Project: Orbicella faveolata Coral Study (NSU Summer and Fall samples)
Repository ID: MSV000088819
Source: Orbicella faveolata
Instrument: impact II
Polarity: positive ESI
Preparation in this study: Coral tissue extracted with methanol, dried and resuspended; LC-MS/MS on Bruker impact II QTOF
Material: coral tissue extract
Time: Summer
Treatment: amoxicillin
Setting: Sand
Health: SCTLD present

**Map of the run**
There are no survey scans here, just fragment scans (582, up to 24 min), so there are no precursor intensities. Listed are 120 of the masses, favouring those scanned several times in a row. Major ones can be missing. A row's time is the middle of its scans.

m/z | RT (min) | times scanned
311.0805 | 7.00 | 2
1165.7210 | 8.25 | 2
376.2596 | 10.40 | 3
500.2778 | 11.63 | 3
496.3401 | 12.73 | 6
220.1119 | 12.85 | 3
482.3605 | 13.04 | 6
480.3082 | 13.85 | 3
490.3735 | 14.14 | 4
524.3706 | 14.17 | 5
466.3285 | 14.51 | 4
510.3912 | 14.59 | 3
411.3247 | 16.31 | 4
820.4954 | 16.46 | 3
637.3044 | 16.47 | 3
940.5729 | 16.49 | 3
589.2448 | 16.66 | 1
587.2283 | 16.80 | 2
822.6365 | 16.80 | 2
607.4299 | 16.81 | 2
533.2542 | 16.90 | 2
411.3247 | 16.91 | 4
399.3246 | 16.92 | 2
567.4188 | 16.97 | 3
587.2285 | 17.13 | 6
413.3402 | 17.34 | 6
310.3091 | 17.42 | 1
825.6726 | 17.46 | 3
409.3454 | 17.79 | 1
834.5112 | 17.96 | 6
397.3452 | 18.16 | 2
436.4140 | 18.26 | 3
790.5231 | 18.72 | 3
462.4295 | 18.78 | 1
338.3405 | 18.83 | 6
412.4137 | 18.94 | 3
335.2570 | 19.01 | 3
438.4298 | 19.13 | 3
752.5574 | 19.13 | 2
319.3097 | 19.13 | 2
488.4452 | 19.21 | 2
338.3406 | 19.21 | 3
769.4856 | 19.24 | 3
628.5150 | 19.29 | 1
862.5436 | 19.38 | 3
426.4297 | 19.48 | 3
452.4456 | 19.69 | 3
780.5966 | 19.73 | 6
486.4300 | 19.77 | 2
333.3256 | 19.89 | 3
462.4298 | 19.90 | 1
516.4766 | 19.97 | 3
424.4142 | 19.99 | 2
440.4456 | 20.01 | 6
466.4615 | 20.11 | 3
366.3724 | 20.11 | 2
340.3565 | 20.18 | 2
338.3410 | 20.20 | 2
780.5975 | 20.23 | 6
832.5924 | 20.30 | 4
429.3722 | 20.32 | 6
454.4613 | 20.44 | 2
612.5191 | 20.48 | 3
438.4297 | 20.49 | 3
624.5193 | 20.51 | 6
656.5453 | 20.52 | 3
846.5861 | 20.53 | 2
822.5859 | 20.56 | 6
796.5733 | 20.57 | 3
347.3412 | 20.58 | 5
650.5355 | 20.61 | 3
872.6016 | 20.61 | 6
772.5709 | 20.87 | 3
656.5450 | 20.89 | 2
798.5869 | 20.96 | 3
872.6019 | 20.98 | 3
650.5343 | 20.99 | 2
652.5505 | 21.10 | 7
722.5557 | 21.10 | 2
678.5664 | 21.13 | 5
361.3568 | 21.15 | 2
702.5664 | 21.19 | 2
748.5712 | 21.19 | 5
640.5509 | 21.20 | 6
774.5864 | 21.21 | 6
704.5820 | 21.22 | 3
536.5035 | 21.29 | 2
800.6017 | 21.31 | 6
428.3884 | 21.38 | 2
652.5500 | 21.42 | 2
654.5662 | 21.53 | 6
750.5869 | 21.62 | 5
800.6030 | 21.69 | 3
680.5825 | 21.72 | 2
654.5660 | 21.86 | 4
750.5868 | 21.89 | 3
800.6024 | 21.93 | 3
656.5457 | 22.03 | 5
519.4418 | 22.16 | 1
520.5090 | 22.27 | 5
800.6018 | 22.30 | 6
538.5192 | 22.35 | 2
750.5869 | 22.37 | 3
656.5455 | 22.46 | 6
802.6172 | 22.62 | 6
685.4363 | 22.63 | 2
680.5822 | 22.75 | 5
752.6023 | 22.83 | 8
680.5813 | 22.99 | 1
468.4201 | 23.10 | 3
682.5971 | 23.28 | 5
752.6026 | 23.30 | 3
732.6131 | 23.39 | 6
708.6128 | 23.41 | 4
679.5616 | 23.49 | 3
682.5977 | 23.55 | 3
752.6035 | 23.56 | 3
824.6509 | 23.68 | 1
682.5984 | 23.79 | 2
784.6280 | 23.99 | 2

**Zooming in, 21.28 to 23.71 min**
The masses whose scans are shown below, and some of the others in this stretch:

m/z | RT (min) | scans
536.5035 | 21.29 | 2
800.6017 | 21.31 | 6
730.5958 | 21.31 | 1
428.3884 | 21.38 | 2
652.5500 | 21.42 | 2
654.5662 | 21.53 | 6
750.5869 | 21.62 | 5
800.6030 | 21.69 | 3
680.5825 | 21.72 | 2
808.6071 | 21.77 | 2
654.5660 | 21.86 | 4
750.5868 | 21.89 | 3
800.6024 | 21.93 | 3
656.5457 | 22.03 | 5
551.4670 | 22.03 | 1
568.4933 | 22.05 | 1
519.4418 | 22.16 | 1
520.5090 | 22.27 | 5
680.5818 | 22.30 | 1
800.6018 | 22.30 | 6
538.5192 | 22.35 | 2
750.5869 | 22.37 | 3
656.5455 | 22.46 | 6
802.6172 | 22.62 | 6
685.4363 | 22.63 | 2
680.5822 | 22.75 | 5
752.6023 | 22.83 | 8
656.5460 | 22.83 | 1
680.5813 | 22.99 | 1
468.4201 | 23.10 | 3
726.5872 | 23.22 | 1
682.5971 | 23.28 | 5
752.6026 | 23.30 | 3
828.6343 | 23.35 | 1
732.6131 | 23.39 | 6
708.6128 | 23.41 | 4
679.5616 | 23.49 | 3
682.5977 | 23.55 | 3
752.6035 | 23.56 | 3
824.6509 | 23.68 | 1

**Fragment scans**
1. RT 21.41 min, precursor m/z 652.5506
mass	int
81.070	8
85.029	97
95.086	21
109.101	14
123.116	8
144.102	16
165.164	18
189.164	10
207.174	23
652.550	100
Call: Ion formula probably C39H74NO6+. A better scan would help confirm this.
Peak formulas, by exact mass:
- 652.550 = C39H74NO6+ (precursor)
- 207.174 = C14H23O+
- 189.164 = C14H21+
- 165.164 = C12H21+
- 144.102 = C7H14NO2+
- 123.116 = C9H15+
- 109.101 = C8H13+
- 95.086 = C7H11+
- 85.029 = C4H5O2+
- 81.070 = C6H9+

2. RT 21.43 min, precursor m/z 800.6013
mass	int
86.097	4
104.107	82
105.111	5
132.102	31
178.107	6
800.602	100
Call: Ion formula probably C48H82NO8+.
Peak formulas, by exact mass:
- 800.602 = C48H82NO8+ (precursor)
- 178.107 = C7H16NO4+
- 132.102 = C6H14NO2+
- 104.107 = C5H14NO+
- 86.097 = C5H12N+

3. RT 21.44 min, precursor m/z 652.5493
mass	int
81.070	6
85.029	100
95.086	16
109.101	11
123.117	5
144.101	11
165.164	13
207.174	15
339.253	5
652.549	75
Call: C39H74NO6+; most likely C39H74NO6 as [M]+. No structure assigned. A better scan would help confirm this.
Peak formulas, by exact mass:
- 652.549 = C39H74NO6+ (precursor)
- 339.253 = C20H35O4+
- 207.174 = C14H23O+
- 165.164 = C12H21+
- 144.101 = C7H14NO2+
- 123.117 = C9H15+
- 109.101 = C8H13+
- 95.086 = C7H11+
- 85.029 = C4H5O2+
- 81.070 = C6H9+

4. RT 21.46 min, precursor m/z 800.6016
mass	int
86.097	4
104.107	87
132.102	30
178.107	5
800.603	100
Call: Ion formula probably C48H82NO8+.
Peak formulas, by exact mass:
- 800.603 = C48H82NO8+ (precursor)
- 178.107 = C7H16NO4+
- 132.102 = C6H14NO2+
- 104.107 = C5H14NO+
- 86.097 = C5H12N+

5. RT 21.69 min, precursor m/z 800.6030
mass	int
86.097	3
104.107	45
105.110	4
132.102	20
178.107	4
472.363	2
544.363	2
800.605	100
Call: Ion formula probably C48H82NO8+.
Peak formulas, by exact mass:
- 800.605 = C48H82NO8+ (precursor)
- 544.363 = C32H50NO6+
- 472.363 = C26H50NO6+
- 178.107 = C7H16NO4+
- 132.102 = C6H14NO2+
- 104.107 = C5H14NO+
- 86.097 = C5H12N+

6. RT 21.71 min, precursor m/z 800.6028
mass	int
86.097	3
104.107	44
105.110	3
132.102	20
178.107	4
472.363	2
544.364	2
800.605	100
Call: Ion formula probably C48H82NO8+.
Peak formulas, by exact mass:
- 800.605 = C48H82NO8+ (precursor)
- 544.364 = C32H50NO6+
- 472.363 = C26H50NO6+
- 178.107 = C7H16NO4+
- 132.102 = C6H14NO2+
- 104.107 = C5H14NO+
- 86.097 = C5H12N+

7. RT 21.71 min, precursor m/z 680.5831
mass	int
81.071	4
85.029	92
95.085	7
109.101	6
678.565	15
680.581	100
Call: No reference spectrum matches. Ranked ion formulas (unconfirmed): C41H78NO6+ 0.49. Fragments with one fitting formula: 109.101 C8H13+, 95.085 C7H11+, 85.029 C4H5O2+.

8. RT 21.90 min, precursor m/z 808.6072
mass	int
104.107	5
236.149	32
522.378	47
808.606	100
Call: Ion formula probably C50H82NO7+.
Peak formulas, by exact mass:
- 808.606 = C50H82NO7+ (precursor)
- 522.378 = C30H52NO6+
- 236.149 = C10H22NO5+
- 104.107 = C5H14NO+

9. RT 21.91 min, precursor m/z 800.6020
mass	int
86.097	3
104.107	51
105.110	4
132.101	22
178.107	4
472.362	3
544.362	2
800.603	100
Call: Ion formula probably C48H82NO8+.
Peak formulas, by exact mass:
- 800.603 = C48H82NO8+ (precursor)
- 544.362 = C32H50NO6+
- 472.362 = C26H50NO6+
- 178.107 = C7H16NO4+
- 132.101 = C6H14NO2+
- 104.107 = C5H14NO+
- 86.097 = C5H12N+

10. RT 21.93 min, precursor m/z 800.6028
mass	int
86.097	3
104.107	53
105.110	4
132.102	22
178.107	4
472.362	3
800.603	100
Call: Ion formula probably C48H82NO8+.
Peak formulas, by exact mass:
- 800.603 = C48H82NO8+ (precursor)
- 472.362 = C26H50NO6+
- 178.107 = C7H16NO4+
- 132.102 = C6H14NO2+
- 104.107 = C5H14NO+
- 86.097 = C5H12N+

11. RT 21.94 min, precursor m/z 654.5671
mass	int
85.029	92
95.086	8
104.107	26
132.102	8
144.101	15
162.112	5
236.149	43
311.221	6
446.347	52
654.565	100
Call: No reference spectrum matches. Ranked ion formulas (unconfirmed): C39H76NO6+ 0.86. Assuming C39H76NO6+: assigned product ions: 446.347 C24H48NO6+, 311.221 C18H31O4+, 236.149 C10H22NO5+, 162.112 C7H16NO3+, 95.086 C7H11+, 85.029 C4H5O2+.

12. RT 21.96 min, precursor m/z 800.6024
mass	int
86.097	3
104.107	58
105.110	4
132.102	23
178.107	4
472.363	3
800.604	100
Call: Ion formula probably C48H82NO8+.
Peak formulas, by exact mass:
- 800.604 = C48H82NO8+ (precursor)
- 472.363 = C26H50NO6+
- 178.107 = C7H16NO4+
- 132.102 = C6H14NO2+
- 104.107 = C5H14NO+
- 86.097 = C5H12N+

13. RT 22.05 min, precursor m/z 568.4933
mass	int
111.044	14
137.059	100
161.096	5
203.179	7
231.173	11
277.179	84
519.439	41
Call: The ion is best explained as C34H66NO5+.
Peak formulas, by exact mass:
- 519.439 = C33H59O4+
- 277.179 = C17H25O3+
- 231.173 = C16H23O+
- 203.179 = C15H23+
- 161.096 = C11H13O+
- 137.059 = C8H9O2+
- 111.044 = C6H7O2+

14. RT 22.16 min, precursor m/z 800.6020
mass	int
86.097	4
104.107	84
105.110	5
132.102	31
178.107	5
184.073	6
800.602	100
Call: Ion formula probably C48H82NO8+.
Peak formulas, by exact mass:
- 800.602 = C48H82NO8+ (precursor)
- 178.107 = C7H16NO4+
- 132.102 = C6H14NO2+
- 104.107 = C5H14NO+
- 86.097 = C5H12N+

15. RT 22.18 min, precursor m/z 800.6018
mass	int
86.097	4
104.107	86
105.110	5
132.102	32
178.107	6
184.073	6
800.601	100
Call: Ion formula probably C48H82NO8+.
Peak formulas, by exact mass:
- 800.601 = C48H82NO8+ (precursor)
- 178.107 = C7H16NO4+
- 132.102 = C6H14NO2+
- 104.107 = C5H14NO+
- 86.097 = C5H12N+

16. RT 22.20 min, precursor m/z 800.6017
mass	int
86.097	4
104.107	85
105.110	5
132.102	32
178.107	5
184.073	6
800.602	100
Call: Ion formula probably C48H82NO8+.
Peak formulas, by exact mass:
- 800.602 = C48H82NO8+ (precursor)
- 178.107 = C7H16NO4+
- 132.102 = C6H14NO2+
- 104.107 = C5H14NO+
- 86.097 = C5H12N+

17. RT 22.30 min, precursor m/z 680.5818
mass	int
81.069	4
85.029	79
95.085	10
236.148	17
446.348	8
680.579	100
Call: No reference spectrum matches. Ranked ion formulas (unconfirmed): C41H78NO6+ 0.90. Assuming C41H78NO6+: assigned ions: 446.348 C24H48NO6+, 236.148 C10H22NO5+, 95.085 C7H11+, 85.029 C4H5O2+, 81.069 C6H9+.

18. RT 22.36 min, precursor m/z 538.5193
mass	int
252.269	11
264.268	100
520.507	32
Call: A weak lead: Cer 34:1;O2, C34H67NO3, [M+H]+.
Peak formulas, by exact mass:
- 520.507 = C34H66NO2+ loss of H2O
- 264.268 = C18H34N+
- 252.269 = C17H34N+

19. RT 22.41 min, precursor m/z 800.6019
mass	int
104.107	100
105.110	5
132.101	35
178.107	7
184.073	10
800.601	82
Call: Ion formula probably C48H82NO8+.
Peak formulas, by exact mass:
- 800.601 = C48H82NO8+ (precursor)
- 178.107 = C7H16NO4+
- 132.101 = C6H14NO2+
- 104.107 = C5H14NO+

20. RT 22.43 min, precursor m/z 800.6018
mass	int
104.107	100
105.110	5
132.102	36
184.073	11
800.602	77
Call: Ion formula probably C48H82NO8+.
Peak formulas, by exact mass:
- 800.602 = C48H82NO8+ (precursor)
- 132.102 = C6H14NO2+
- 104.107 = C5H14NO+

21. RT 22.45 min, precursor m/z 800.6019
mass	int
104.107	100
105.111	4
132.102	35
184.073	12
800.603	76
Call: Ion formula probably C48H82NO8+.
Peak formulas, by exact mass:
- 800.603 = C48H82NO8+ (precursor)
- 132.102 = C6H14NO2+
- 104.107 = C5H14NO+

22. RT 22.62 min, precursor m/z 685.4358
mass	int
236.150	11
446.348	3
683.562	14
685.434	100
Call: The ion is C42H63NaO4P+. This ion alone may not settle the call.

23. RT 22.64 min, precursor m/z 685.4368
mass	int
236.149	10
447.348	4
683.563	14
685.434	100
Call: The ion is C42H63NaO4P+. This ion alone may not settle the call.

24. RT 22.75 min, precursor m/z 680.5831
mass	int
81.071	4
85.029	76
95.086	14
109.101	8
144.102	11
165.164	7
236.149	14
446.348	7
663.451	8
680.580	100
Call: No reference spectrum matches. Ranked ion formulas (unconfirmed): C41H78NO6+ 0.46. Fragments with one fitting formula: 165.164 C12H21+, 144.102 C7H14NO2+, 109.101 C8H13+, 95.086 C7H11+, 85.029 C4H5O2+.

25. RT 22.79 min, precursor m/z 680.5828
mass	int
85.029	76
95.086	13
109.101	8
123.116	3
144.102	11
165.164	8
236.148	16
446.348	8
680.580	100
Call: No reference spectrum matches. Ranked ion formulas (unconfirmed): C41H78NO6+ 0.69. Assuming C41H78NO6+: assigned ions: 446.348 C24H48NO6+, 236.148 C10H22NO5+, 165.164 C12H21+, 123.116 C9H15+, 109.101 C8H13+, 95.086 C7H11+, 85.029 C4H5O2+.

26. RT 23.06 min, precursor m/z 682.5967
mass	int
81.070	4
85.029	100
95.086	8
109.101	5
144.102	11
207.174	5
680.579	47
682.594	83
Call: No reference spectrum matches. Formula: undetermined. Fragments with one fitting formula: 109.101 C8H13+, 95.086 C7H11+, 85.029 C4H5O2+.

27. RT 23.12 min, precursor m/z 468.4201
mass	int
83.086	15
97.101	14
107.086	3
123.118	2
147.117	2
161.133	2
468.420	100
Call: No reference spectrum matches. Ranked ion formulas (unconfirmed): C32H54NO+ 0.86. Top candidate: [M+H]+ of C32H53NO. Assuming C32H54NO+: assigned ions: 161.133 C12H17+, 147.117 C11H15+, 123.118 C9H15+, 107.086 C8H11+, 97.101 C7H13+, 83.086 C6H11+.

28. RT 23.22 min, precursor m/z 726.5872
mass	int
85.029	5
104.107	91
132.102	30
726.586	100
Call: Ion formula probably C42H80NO8+.
Peak formulas, by exact mass:
- 726.586 = C42H80NO8+ (precursor)
- 132.102 = C6H14NO2+
- 104.107 = C5H14NO+
- 85.029 = C4H5O2+

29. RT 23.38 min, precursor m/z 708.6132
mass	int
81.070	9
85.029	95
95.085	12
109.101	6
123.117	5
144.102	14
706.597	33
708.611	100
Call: Ion formula probably C43H82NO6+. A better scan would help confirm this.
Peak formulas, by exact mass:
- 708.611 = C43H82NO6+ (precursor)
- 144.102 = C7H14NO2+
- 123.117 = C9H15+
- 109.101 = C8H13+
- 95.085 = C7H11+
- 85.029 = C4H5O2+
- 81.070 = C6H9+

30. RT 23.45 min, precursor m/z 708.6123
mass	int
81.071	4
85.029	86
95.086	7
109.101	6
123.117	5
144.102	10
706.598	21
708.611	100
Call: Ion formula probably C43H82NO6+. A better scan would help confirm this.
Peak formulas, by exact mass:
- 708.611 = C43H82NO6+ (precursor)
- 144.102 = C7H14NO2+
- 123.117 = C9H15+
- 109.101 = C8H13+
- 95.086 = C7H11+
- 85.029 = C4H5O2+
- 81.071 = C6H9+

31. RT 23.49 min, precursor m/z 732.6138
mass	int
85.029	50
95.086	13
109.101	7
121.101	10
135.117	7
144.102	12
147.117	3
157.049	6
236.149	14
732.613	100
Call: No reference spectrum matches. Ranked ion formulas (unconfirmed): C45H82NO6+ 0.85. Assuming C45H82NO6+: fragments: 236.149 C10H22NO5+, 157.049 C7H9O4+, 147.117 C11H15+, 135.117 C10H15+, 121.101 C9H13+, 109.101 C8H13+, 95.086 C7H11+, 85.029 C4H5O2+.

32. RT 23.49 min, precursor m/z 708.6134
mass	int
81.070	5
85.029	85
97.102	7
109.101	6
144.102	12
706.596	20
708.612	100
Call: Ion formula probably C43H82NO6+. A better scan would help confirm this.
Peak formulas, by exact mass:
- 708.612 = C43H82NO6+ (precursor)
- 144.102 = C7H14NO2+
- 109.101 = C8H13+
- 97.102 = C7H13+
- 85.029 = C4H5O2+
- 81.070 = C6H9+

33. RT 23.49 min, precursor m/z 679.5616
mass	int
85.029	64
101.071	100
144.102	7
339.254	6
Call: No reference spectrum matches. Ranked ion formulas (unconfirmed): C40H75N2O6+ 0.51. Assuming C40H75N2O6+: assigned product ions: 339.254 C20H35O4+, 144.102 C7H14NO2+, 101.071 C4H9N2O+, 85.029 C4H5O2+.

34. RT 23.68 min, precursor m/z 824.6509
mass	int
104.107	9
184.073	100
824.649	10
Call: C48H91NO7P+; most likely C48H90NO7P as [M+H]+. No structure assigned. Likely class: Glycerophospholipids.
Peak formulas, by exact mass:
- 824.649 = C48H91NO7P+ (precursor)
- 184.073 = C5H15NO4P+
- 104.107 = C5H14NO+

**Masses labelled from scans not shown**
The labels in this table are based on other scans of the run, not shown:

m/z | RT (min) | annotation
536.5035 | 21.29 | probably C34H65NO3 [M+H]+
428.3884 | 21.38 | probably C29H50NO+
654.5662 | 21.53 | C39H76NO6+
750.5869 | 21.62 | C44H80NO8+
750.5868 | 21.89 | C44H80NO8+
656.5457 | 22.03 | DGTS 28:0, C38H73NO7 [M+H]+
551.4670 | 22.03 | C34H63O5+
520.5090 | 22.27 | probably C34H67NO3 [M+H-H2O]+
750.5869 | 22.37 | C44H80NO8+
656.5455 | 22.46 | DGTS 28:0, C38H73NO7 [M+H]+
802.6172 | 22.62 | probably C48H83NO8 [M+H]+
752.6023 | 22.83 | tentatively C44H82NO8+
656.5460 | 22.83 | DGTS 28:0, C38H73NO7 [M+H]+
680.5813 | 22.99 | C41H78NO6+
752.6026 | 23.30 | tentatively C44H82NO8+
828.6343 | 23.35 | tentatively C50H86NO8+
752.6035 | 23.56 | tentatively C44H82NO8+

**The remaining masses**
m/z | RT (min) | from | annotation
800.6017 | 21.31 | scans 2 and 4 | tentatively C48H82NO8+
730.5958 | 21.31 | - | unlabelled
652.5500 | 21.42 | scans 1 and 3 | probably C39H74NO6 [M]+
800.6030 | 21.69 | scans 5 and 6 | tentatively C48H82NO8+
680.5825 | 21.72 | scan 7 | unlabelled
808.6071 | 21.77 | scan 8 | tentatively C50H82NO7+
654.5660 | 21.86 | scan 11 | unlabelled
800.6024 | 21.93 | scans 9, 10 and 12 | tentatively C48H82NO8+
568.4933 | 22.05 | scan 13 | C34H66NO5+
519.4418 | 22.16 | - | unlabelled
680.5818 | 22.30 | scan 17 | unlabelled
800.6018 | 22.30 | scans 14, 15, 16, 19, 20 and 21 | tentatively C48H82NO8+
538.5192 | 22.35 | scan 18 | tentatively Cer 34:1;O2, C34H67NO3 [M+H]+
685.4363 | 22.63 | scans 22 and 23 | probably C42H63NaO4P+
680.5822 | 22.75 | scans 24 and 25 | unlabelled
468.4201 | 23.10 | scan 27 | unlabelled
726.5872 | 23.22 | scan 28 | tentatively C42H80NO8+
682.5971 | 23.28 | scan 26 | unlabelled
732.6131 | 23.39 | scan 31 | unlabelled
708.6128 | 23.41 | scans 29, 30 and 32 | tentatively C43H82NO6+
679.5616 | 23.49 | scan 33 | unlabelled
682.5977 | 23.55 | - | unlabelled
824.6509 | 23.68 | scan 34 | probably C48H90NO7P [M+H]+